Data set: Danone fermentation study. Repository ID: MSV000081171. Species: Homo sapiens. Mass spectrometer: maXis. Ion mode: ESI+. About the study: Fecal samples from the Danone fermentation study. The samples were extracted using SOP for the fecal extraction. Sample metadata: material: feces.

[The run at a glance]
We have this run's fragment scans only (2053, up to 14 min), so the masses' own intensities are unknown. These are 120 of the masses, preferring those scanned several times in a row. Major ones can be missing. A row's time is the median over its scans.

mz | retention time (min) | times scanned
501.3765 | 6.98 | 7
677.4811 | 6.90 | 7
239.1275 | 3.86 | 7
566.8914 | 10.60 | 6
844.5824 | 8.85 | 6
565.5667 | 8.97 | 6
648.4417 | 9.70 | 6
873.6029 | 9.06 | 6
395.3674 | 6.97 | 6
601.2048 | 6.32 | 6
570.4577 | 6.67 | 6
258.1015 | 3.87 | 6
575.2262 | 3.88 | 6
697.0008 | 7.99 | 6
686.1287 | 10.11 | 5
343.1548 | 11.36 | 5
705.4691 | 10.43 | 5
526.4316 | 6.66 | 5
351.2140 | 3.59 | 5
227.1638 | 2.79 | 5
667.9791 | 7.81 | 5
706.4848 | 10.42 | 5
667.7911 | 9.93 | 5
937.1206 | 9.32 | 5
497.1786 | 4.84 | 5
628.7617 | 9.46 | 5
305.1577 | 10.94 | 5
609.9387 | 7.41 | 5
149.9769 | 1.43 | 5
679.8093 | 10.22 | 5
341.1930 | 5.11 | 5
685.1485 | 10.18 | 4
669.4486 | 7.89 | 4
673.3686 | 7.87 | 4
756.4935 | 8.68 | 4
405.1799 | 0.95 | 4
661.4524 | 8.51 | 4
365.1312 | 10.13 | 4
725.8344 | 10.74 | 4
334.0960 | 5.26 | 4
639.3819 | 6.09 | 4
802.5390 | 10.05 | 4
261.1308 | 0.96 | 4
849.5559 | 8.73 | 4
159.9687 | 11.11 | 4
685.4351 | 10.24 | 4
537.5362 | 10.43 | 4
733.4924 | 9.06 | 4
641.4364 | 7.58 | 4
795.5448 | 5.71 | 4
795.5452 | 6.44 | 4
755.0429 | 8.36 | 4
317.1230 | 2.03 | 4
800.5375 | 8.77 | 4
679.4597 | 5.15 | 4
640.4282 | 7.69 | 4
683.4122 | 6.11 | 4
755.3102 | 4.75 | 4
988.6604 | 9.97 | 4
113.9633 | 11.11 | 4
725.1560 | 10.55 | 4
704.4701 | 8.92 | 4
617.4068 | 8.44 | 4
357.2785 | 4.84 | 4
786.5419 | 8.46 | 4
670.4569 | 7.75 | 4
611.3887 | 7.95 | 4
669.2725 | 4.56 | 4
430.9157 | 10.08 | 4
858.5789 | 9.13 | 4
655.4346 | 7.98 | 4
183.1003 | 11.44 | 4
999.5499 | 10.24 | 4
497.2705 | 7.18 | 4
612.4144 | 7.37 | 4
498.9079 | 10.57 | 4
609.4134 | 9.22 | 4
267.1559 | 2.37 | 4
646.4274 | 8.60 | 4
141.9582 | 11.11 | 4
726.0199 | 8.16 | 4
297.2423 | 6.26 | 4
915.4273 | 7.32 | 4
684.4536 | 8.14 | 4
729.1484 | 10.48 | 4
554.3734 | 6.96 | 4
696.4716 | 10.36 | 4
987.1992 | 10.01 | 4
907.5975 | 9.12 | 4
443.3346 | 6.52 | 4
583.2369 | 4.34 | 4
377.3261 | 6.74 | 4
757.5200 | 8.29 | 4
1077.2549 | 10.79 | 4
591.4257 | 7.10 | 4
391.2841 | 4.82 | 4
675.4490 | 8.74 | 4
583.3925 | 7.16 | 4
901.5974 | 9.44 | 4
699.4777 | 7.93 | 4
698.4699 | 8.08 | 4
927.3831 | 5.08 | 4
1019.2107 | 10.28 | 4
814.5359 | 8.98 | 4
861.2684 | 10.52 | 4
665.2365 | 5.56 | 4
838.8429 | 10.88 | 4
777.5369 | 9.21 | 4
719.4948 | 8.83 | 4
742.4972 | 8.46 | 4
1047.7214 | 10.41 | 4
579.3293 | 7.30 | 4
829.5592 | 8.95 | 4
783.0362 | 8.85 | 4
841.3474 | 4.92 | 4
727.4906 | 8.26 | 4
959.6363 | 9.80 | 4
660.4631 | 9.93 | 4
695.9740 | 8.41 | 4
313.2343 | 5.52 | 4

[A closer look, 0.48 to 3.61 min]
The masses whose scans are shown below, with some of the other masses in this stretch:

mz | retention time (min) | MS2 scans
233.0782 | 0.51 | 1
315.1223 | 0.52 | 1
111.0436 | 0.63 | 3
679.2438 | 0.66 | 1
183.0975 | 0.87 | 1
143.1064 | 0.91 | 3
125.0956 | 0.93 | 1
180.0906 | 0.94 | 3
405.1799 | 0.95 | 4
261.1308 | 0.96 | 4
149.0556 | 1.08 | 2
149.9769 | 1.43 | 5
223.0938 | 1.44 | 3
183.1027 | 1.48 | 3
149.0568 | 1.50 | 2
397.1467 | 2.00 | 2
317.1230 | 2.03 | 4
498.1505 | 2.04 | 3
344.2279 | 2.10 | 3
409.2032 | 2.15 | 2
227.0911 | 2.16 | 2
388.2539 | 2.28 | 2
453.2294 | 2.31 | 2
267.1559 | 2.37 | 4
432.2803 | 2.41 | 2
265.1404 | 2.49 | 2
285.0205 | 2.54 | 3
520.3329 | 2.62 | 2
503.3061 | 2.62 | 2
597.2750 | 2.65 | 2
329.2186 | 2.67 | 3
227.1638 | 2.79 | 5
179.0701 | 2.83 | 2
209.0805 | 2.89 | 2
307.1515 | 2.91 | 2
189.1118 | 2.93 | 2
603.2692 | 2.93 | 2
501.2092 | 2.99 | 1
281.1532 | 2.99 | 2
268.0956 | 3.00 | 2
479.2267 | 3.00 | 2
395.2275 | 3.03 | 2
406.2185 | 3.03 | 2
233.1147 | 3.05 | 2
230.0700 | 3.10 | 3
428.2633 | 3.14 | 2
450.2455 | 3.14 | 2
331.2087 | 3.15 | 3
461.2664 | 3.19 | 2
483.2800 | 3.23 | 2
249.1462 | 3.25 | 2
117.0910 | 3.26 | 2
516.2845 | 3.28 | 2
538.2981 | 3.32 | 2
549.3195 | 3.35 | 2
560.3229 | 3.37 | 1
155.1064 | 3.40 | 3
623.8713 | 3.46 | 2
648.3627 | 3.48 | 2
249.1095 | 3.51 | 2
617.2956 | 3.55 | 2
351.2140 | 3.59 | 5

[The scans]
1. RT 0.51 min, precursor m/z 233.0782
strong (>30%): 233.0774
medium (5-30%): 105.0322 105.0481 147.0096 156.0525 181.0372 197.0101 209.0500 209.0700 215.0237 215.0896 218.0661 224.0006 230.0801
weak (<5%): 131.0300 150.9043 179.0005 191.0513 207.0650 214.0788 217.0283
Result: Tentative composition C11H14NaO4+. A better scan would help confirm this.

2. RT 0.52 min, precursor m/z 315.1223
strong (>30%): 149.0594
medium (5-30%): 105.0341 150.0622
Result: Tentatively Diethylene glycol dibenzoate, O=C(OCCOCCOC(=O)c1ccccc1)c1ccccc1 (C18H18O5, [M+H]+).
Assigned peaks: 149.0594 = C9H9O2+ | 105.0341 = C7H5O+
Structure candidates for C18H18O5 [M+H]+, most likely first: Diethylene glycol dibenzoate, O=C(OCCOCCOC(=O)c1ccccc1)c1ccccc1, p=0.62 | other, p=0.38

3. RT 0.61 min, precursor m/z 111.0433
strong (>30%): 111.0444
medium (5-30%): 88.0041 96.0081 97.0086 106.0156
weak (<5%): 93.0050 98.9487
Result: Tentative composition C6H7O2+. A better scan would help confirm this.

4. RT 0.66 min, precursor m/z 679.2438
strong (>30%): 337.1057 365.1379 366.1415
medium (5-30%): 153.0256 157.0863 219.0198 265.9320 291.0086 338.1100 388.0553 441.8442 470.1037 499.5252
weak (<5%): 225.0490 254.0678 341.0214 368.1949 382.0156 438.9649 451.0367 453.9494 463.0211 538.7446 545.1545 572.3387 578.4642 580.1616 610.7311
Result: Tentative composition C35H35N8O5S+. A better scan would help confirm this.
Assigned peaks: 580.1616 = C31H26N5O5S+ | 157.0863 = C8H13O3+
Structure candidates for C35H34N8O5S [M+H]+, most likely first: [C-]#[N+]C(=Cc1cc2c(s1)-c1ccc(N(C)CCOC(=O)NCc3ccc(COc4nc(N)nc5nc[nH]c45)cc3)cc1C2(C)C)C(=O)OC, p=0.19 | COC(=O)C(C#N)=Cc1cc2c(s1)-c1ccc(N(C)CCOC(=O)NCc3ccc(COc4nc(N)nc5nc[nH]c45)cc3)cc1C2(C)C, p=0.08 | other, p=0.73

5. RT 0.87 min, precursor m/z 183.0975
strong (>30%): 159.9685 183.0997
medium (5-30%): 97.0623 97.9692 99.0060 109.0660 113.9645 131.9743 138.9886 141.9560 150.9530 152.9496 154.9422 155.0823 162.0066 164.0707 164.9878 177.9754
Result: Reads as inorganic or metal-containing ion.

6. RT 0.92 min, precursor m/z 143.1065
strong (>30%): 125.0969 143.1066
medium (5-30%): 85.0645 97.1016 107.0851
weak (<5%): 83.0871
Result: Ion C8H15O2+, likely [M+H]+ of C8H14O2; structure open.
Assigned peaks: 143.1066 = C8H15O2+ precursor | 125.0969 = C8H13O+ | 107.0851 = C8H11+ | 97.1016 = C7H13+ | 85.0645 = C5H9O+

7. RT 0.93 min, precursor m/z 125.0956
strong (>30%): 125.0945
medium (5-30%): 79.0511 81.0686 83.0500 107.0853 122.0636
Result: Elutes with scan 6, and together they fit one molecule, C8H14O2, as [M+H]+ there and [M+H-H2O]+ here. So this ion is probably C8H13O+.

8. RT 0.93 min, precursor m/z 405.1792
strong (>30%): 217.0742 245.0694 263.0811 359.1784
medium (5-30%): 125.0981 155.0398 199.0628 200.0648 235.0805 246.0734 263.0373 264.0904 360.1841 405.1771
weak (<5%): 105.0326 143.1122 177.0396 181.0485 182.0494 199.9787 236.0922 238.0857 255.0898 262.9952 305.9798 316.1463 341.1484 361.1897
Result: Tentative composition C24H25N2O4+. A better scan would help confirm this.
Assigned peaks: 405.1771 = C24H25N2O4+ precursor | 361.1897 = C23H25N2O2+ | 264.0904 = C16H12N2O2+• | 263.0811 = C16H11N2O2+ | 245.0694 = C16H9N2O+ | 238.0857 = C15H12NO2+ | 236.0922 = C12H14NO4+ | 217.0742 = C12H11NO3+• | 199.0628 = C12H9NO2+•

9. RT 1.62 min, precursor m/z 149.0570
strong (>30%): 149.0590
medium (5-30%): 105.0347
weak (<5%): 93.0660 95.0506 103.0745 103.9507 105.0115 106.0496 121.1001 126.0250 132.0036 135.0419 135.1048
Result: By mass alone: 106.0496 C3H8NO3+. Formula: undetermined. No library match.

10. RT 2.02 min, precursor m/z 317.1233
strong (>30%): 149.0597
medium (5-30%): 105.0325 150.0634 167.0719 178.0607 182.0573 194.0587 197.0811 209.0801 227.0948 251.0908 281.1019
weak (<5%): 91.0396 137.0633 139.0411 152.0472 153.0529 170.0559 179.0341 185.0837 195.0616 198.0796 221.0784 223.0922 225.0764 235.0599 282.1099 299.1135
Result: The ion is C14H21O8+. May be an in-source fragment.
Assigned peaks: 299.1135 = C14H19O7+ | 281.1019 = C14H17O6+ | 251.0908 = C13H15O5+ | 225.0764 = C11H13O5+ | 209.0801 = C11H13O4+ | 197.0811 = C10H13O4+ | 182.0573 = C9H10O4+• | 149.0597 = C9H9O2+ | 105.0325 = C7H5O+

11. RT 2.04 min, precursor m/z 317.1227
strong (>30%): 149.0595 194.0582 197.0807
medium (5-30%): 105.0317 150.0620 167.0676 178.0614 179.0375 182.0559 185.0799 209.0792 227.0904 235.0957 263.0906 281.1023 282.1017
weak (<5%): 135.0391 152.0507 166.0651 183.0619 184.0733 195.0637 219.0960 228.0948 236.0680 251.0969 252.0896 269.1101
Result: The ion is C14H21O8+. May be an in-source fragment.
Assigned peaks: 281.1023 = C14H17O6+ | 263.0906 = C14H15O5+ | 235.0957 = C13H15O4+ | 227.0904 = C11H15O5+ | 197.0807 = C10H13O4+ | 194.0582 = C10H10O4+• | 185.0799 = C9H13O4+ | 149.0595 = C9H9O2+

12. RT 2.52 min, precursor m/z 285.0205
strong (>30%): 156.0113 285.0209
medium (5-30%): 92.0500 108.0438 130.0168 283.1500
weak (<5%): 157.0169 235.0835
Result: Putatively Sulfachloropyridazine (C10H9ClN4O2S, [M+H]+): N(c1ccc(Cl)nn1)S(=O)(=O)c1ccc(N)cc1 Could also be Sulfaclozine (Nc1ccc(S(=O)(=O)Nc2cncc(Cl)n2)cc1). (Benzenoids > Benzene and substituted derivatives).
Assigned peaks: 285.0209 = C10H10ClN4O2S+ precursor | 156.0113 = C6H6NO2S+ | 130.0168 = C4H5ClN3+ | 108.0438 = C6H6NO+ | 92.0500 = C6H6N+

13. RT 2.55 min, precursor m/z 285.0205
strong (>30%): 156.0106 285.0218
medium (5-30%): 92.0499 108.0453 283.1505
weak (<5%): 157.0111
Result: Sulfachloropyridazine, Nc1ccc(S(=O)(=O)Nc2ccc(Cl)nn2)cc1; C10H9ClN4O2S, [M+H]+. No standard was run. Class: Benzene and substituted derivatives.
Assigned peaks: 285.0218 = C10H10ClN4O2S+ precursor | 156.0106 = C6H6NO2S+ (piece *S(=O)(=O)c1ccc(N)cc1) | 92.0499 = C6H6N+ (piece *c1ccc(N)cc1)
Structure candidates for C10H9ClN4O2S [M+H]+, most likely first: Sulfachloropyridazine, Nc1ccc(S(=O)(=O)Nc2ccc(Cl)nn2)cc1, p=0.91 | Sulfaclozine, Nc1ccc(S(=O)(=O)Nc2cncc(Cl)n2)cc1, p=0.04 | other, p=0.05

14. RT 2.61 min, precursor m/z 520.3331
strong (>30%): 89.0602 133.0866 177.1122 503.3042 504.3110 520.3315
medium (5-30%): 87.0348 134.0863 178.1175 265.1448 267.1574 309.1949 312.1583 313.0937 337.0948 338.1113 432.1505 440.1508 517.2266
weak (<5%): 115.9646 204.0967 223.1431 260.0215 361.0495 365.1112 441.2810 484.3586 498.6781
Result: undecaethylene glycol, OCCOCCOCCOCCOCCOCCOCCOCCOCCOCCOCCO; C22H46O12, [M+NH4]+. No standard was run.
Assigned peaks: 520.3315 = C22H50NO12+ precursor | 503.3042 = C22H47O12+ | 267.1574 = C15H23O4+ | 177.1122 = C8H17O4+ (piece *CCOCCOCCOCCO) | 133.0866 = C6H13O3+ (piece *CCOCCOCCO) | 89.0602 = C4H9O2+ (piece *CCOCCO)
Structure candidates for C22H46O12 [M+NH4]+, most likely first: undecaethylene glycol, OCCOCCOCCOCCOCCOCCOCCOCCOCCOCCOCCO, p=0.90 | other, p=0.10

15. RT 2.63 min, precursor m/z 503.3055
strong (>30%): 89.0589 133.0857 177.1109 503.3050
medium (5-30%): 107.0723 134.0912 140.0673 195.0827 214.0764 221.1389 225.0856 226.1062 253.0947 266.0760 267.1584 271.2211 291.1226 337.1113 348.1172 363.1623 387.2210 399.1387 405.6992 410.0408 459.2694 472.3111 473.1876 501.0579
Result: Comes out with scan 14, and the two masses fit one molecule, C22H46O12, as [M+NH4]+ there and [M+H]+ here. [M+H]+ of C22H46O12, probably undecaethylene glycol, OCCOCCOCCOCCOCCOCCOCCOCCOCCOCCOCCO.

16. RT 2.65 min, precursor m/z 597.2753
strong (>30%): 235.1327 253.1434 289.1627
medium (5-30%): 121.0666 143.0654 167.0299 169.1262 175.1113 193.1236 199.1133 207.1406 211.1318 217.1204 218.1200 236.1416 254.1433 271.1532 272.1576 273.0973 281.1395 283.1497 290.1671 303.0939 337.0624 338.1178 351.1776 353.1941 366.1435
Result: Ion C26H45O15+, likely [M+H]+ of C26H44O15; structure open.
Assigned peaks: 353.1941 = C19H29O6+ | 337.0624 = C8H17O14+ | 289.1627 = C14H25O6+ | 281.1395 = C15H21O5+ | 273.0973 = C12H17O7+ | 271.1532 = C14H23O5+ | 253.1434 = C14H21O4+ | 235.1327 = C14H19O3+ | 211.1318 = C12H19O3+ | 175.1113 = C12H15O+

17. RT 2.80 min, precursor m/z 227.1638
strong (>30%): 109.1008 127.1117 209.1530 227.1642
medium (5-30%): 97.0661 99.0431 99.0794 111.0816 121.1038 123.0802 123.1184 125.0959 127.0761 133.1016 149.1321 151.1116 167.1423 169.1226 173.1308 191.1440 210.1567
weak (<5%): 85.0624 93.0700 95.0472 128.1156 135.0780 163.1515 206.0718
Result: The ion is C13H23O3+.
Assigned peaks: 227.1642 = C13H23O3+ precursor | 209.1530 = C13H21O2+ | 169.1226 = C10H17O2+ | 167.1423 = C11H19O+ | 151.1116 = C10H15O+ | 149.1321 = C11H17+ | 133.1016 = C10H13+ | 127.1117 = C8H15O+ | 127.0761 = C7H11O2+ | 125.0959 = C8H13O+ | 123.0802 = C8H11O+ | 109.1008 = C8H13+ | 99.0794 = C6H11O+ | 99.0431 = C5H7O2+ | 93.0700 = C7H9+

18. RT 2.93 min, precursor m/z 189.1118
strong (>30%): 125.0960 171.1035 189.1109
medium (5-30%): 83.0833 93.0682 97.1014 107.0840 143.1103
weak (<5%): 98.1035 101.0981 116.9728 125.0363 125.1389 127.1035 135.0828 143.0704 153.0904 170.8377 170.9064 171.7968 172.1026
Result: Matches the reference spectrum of Azelaic acid. Formula C9H16O4, ion [M+H]+, structure O=C(O)CCCCCCCC(=O)O. Shorthand FA 9:1;O2. Class: Fatty Acyls.
Assigned peaks: 189.1109 = C9H17O4+ precursor | 153.0904 = C9H13O2+ | 125.0960 = C8H13O+ | 97.1014 = C7H13+

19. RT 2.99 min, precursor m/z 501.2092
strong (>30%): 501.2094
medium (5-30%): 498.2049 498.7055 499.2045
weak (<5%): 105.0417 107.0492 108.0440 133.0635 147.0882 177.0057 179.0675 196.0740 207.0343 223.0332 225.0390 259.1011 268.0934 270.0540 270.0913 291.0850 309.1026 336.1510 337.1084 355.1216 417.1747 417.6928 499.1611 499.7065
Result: Tentative composition C25H34NaO9+. A better scan would help confirm this.

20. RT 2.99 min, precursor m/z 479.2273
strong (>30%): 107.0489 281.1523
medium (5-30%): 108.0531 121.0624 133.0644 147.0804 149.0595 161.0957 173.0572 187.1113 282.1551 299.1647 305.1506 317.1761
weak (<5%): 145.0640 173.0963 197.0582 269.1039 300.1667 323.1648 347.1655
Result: Tentatively OCC1OC(OC(CCc2ccc(O)cc2)CC(O)CCc2ccc(O)cc2)C(O)C(O)C1O or a related isomer (C25H34O9, [M+H]+). Class: Diarylheptanoids.
Assigned peaks: 347.1655 = C23H23O3+ | 317.1761 = C19H25O4+ | 299.1647 = C19H23O3+ | 281.1523 = C19H21O2+ | 187.1113 = C13H15O+ | 161.0957 = C11H13O+ | 149.0595 = C9H9O2+ | 147.0804 = C10H11O+ | 145.0640 = C10H9O+ | 133.0644 = C9H9O+ | 107.0489 = C7H7O+
Structure candidates for C25H34O9 [M+H]+, most likely first: OCC1OC(OC(CCc2ccc(O)cc2)CC(O)CCc2ccc(O)cc2)C(O)C(O)C1O, p=0.32 | OCC1OC(OC(CCc2ccc(O)cc2)C(O)CCCc2ccc(O)cc2)C(O)C(O)C1O, p=0.04 | other, p=0.64

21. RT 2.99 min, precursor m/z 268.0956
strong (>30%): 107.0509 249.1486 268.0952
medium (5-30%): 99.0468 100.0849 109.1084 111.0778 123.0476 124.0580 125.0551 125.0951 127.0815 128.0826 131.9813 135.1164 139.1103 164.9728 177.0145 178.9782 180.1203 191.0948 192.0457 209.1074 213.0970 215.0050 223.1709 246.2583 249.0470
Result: Tentative composition C16H14NO3+. A better scan would help confirm this.

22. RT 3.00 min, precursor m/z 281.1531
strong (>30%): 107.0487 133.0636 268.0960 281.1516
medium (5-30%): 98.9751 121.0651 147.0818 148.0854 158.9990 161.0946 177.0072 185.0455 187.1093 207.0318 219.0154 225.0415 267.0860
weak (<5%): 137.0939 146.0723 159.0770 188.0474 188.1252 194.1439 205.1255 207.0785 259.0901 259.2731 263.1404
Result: The ion is C19H21O2+. A better scan would help confirm this.

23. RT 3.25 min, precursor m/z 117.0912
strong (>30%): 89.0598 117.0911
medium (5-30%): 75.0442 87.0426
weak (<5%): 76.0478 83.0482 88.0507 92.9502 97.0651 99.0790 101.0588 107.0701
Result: Ion C6H13O2+, likely [M+H]+ of C6H12O2; structure open. Class: Fatty Acyls.
Assigned peaks: 117.0911 = C6H13O2+ precursor | 101.0588 = C5H9O2+ | 89.0598 = C4H9O2+ | 83.0482 = C5H7O+ | 75.0442 = C3H7O2+
Structure candidates for C6H12O2 [M+H]+, most likely first: hexanoate, CCCCCC(=O)O, p=0.37 | 4-Methylvaleric acid, CC(C)CCC(=O)O, p=0.07 | 2-Methylvaleric Acid, CCCC(C)C(=O)O, p=0.04 | 2,2-dimethylbutyric acid, CCC(C)(C)C(=O)O, p=0.03 | 2-ethylbutyric acid, CCC(CC)C(=O)O, p=0.03 | other, p=0.46

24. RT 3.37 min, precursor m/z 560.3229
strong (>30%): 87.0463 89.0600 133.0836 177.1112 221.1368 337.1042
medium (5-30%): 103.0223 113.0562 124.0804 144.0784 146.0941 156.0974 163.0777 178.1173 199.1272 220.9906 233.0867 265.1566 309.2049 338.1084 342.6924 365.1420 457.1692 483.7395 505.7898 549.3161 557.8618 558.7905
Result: Tentative composition C32H42N5O4+.
Assigned peaks: 337.1042 = C18H15N3O4+• | 309.2049 = C18H29O4+ | 265.1566 = C17H19N3+•

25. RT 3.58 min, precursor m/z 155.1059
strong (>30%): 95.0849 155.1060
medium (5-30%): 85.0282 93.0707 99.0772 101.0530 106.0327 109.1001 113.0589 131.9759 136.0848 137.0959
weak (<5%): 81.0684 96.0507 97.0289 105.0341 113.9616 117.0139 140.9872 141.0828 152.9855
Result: The ion is C9H15O2+.
Assigned peaks: 155.1060 = C9H15O2+ precursor | 137.0959 = C9H13O+ | 113.0589 = C6H9O2+ | 109.1001 = C8H13+ | 97.0289 = C5H5O2+ | 95.0849 = C7H11+ | 93.0707 = C7H9+ | 85.0282 = C4H5O2+
Structure candidates for C9H14O2 [M+H]+, most likely first: 5-pentyl-3H-furan-2-one, CCCCCC1=CCC(=O)O1, p=0.19 | other, p=0.81

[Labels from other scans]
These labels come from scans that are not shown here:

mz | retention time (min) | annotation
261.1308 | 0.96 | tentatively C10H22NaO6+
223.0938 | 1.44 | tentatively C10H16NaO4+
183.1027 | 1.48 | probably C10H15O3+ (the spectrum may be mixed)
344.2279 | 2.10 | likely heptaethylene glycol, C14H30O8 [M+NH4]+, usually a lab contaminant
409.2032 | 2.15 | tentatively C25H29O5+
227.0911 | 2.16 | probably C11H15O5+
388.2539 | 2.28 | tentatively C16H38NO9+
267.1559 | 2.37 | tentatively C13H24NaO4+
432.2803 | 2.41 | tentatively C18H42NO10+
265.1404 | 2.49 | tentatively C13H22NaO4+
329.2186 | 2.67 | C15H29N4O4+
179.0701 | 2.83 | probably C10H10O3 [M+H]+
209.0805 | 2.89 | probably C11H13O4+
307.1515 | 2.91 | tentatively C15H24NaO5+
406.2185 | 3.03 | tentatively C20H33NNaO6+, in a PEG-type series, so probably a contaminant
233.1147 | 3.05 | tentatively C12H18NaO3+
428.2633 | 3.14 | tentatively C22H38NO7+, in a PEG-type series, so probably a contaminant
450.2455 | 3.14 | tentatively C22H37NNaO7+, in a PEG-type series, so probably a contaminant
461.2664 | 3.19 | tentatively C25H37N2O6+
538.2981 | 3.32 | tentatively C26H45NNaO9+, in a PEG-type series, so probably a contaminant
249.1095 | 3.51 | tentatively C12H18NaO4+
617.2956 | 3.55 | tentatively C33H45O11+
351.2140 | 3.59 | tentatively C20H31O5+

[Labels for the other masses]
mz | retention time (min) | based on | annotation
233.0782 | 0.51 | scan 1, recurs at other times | tentatively C11H14NaO4+ (perhaps background, or a peak's tail)
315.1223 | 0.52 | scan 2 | tentatively Diethylene glycol dibenzoate, C18H18O5 [M+H]+, usually a lab contaminant
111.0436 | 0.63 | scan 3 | tentatively C6H7O2+
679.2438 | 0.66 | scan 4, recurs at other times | tentatively C35H35N8O5S+ (perhaps background, or a peak's tail)
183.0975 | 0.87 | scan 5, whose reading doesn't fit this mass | not assigned
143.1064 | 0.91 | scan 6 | probably C8H14O2 [M+H]+
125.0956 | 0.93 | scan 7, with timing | probably [M+H-H2O]+ of the molecule that gives 143.1064 (C8H14O2)
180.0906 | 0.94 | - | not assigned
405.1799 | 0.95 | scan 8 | tentatively C24H25N2O4+
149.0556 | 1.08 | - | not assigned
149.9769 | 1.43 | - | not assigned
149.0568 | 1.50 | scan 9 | not assigned
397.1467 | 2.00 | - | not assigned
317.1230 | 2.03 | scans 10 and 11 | C14H21O8+
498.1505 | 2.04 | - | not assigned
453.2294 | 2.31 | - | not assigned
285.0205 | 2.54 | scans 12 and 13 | putatively Sulfachloropyridazine or an isomer, C10H9ClN4O2S [M+H]+, often an added standard
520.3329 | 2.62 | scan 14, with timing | probably [M+NH4]+ of the molecule that gives 503.3061 (likely undecaethylene glycol), usually a lab contaminant
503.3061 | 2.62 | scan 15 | likely undecaethylene glycol, C22H46O12 [M+H]+, usually a lab contaminant
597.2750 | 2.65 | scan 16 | probably C26H44O15 [M+H]+
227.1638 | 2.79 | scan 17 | C13H23O3+
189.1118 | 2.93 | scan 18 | putatively Azelaic acid, C9H16O4 [M+H]+
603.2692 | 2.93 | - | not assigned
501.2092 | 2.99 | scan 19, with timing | probably [M+Na]+ of the molecule that gives 479.2267 (C25H34O9)
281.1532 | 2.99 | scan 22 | probably C19H21O2+
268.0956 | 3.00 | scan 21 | tentatively C16H14NO3+
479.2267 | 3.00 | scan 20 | tentatively OCC1OC(OC(CCc2ccc(O)cc2)CC(O)CCc2ccc(O)cc2)C(O)C(O)C1O or an isomer, C25H34O9 [M+H]+
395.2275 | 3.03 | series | probably an ethoxylated polymer, in a series with steps of C2H4O
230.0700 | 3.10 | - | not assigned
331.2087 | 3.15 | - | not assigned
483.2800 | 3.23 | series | probably an ethoxylated polymer, in a series with steps of C2H4O
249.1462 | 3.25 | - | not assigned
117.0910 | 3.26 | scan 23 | probably C6H12O2 [M+H]+
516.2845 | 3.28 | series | probably an ethoxylated polymer, in a series with steps of C2H4O
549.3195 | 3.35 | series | probably an ethoxylated polymer, in a series with steps of C2H4O
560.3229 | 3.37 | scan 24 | tentatively C32H42N5O4+
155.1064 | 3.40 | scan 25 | C9H15O2+
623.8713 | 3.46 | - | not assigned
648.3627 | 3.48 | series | probably an ethoxylated polymer, in a series with steps of C2H4O

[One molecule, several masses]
- At 0.91 min, 2 masses probably come from one molecule, C8H14O2: 143.1064 [M+H]+ and 125.0956 [M+H-H2O]+.
- At 2.62 min, 2 masses probably come from one molecule, likely undecaethylene glycol (C22H46O12), usually a lab contaminant: 503.3061 [M+H]+ and 520.3329 [M+NH4]+.
- At 3.00 min, 2 masses probably come from one molecule, tentatively OCC1OC(OC(CCc2ccc(O)cc2)CC(O)CCc2ccc(O)cc2)C(O)C(O)C1O or an isomer (C25H34O9): 479.2267 [M+H]+ and 501.2092 [M+Na]+.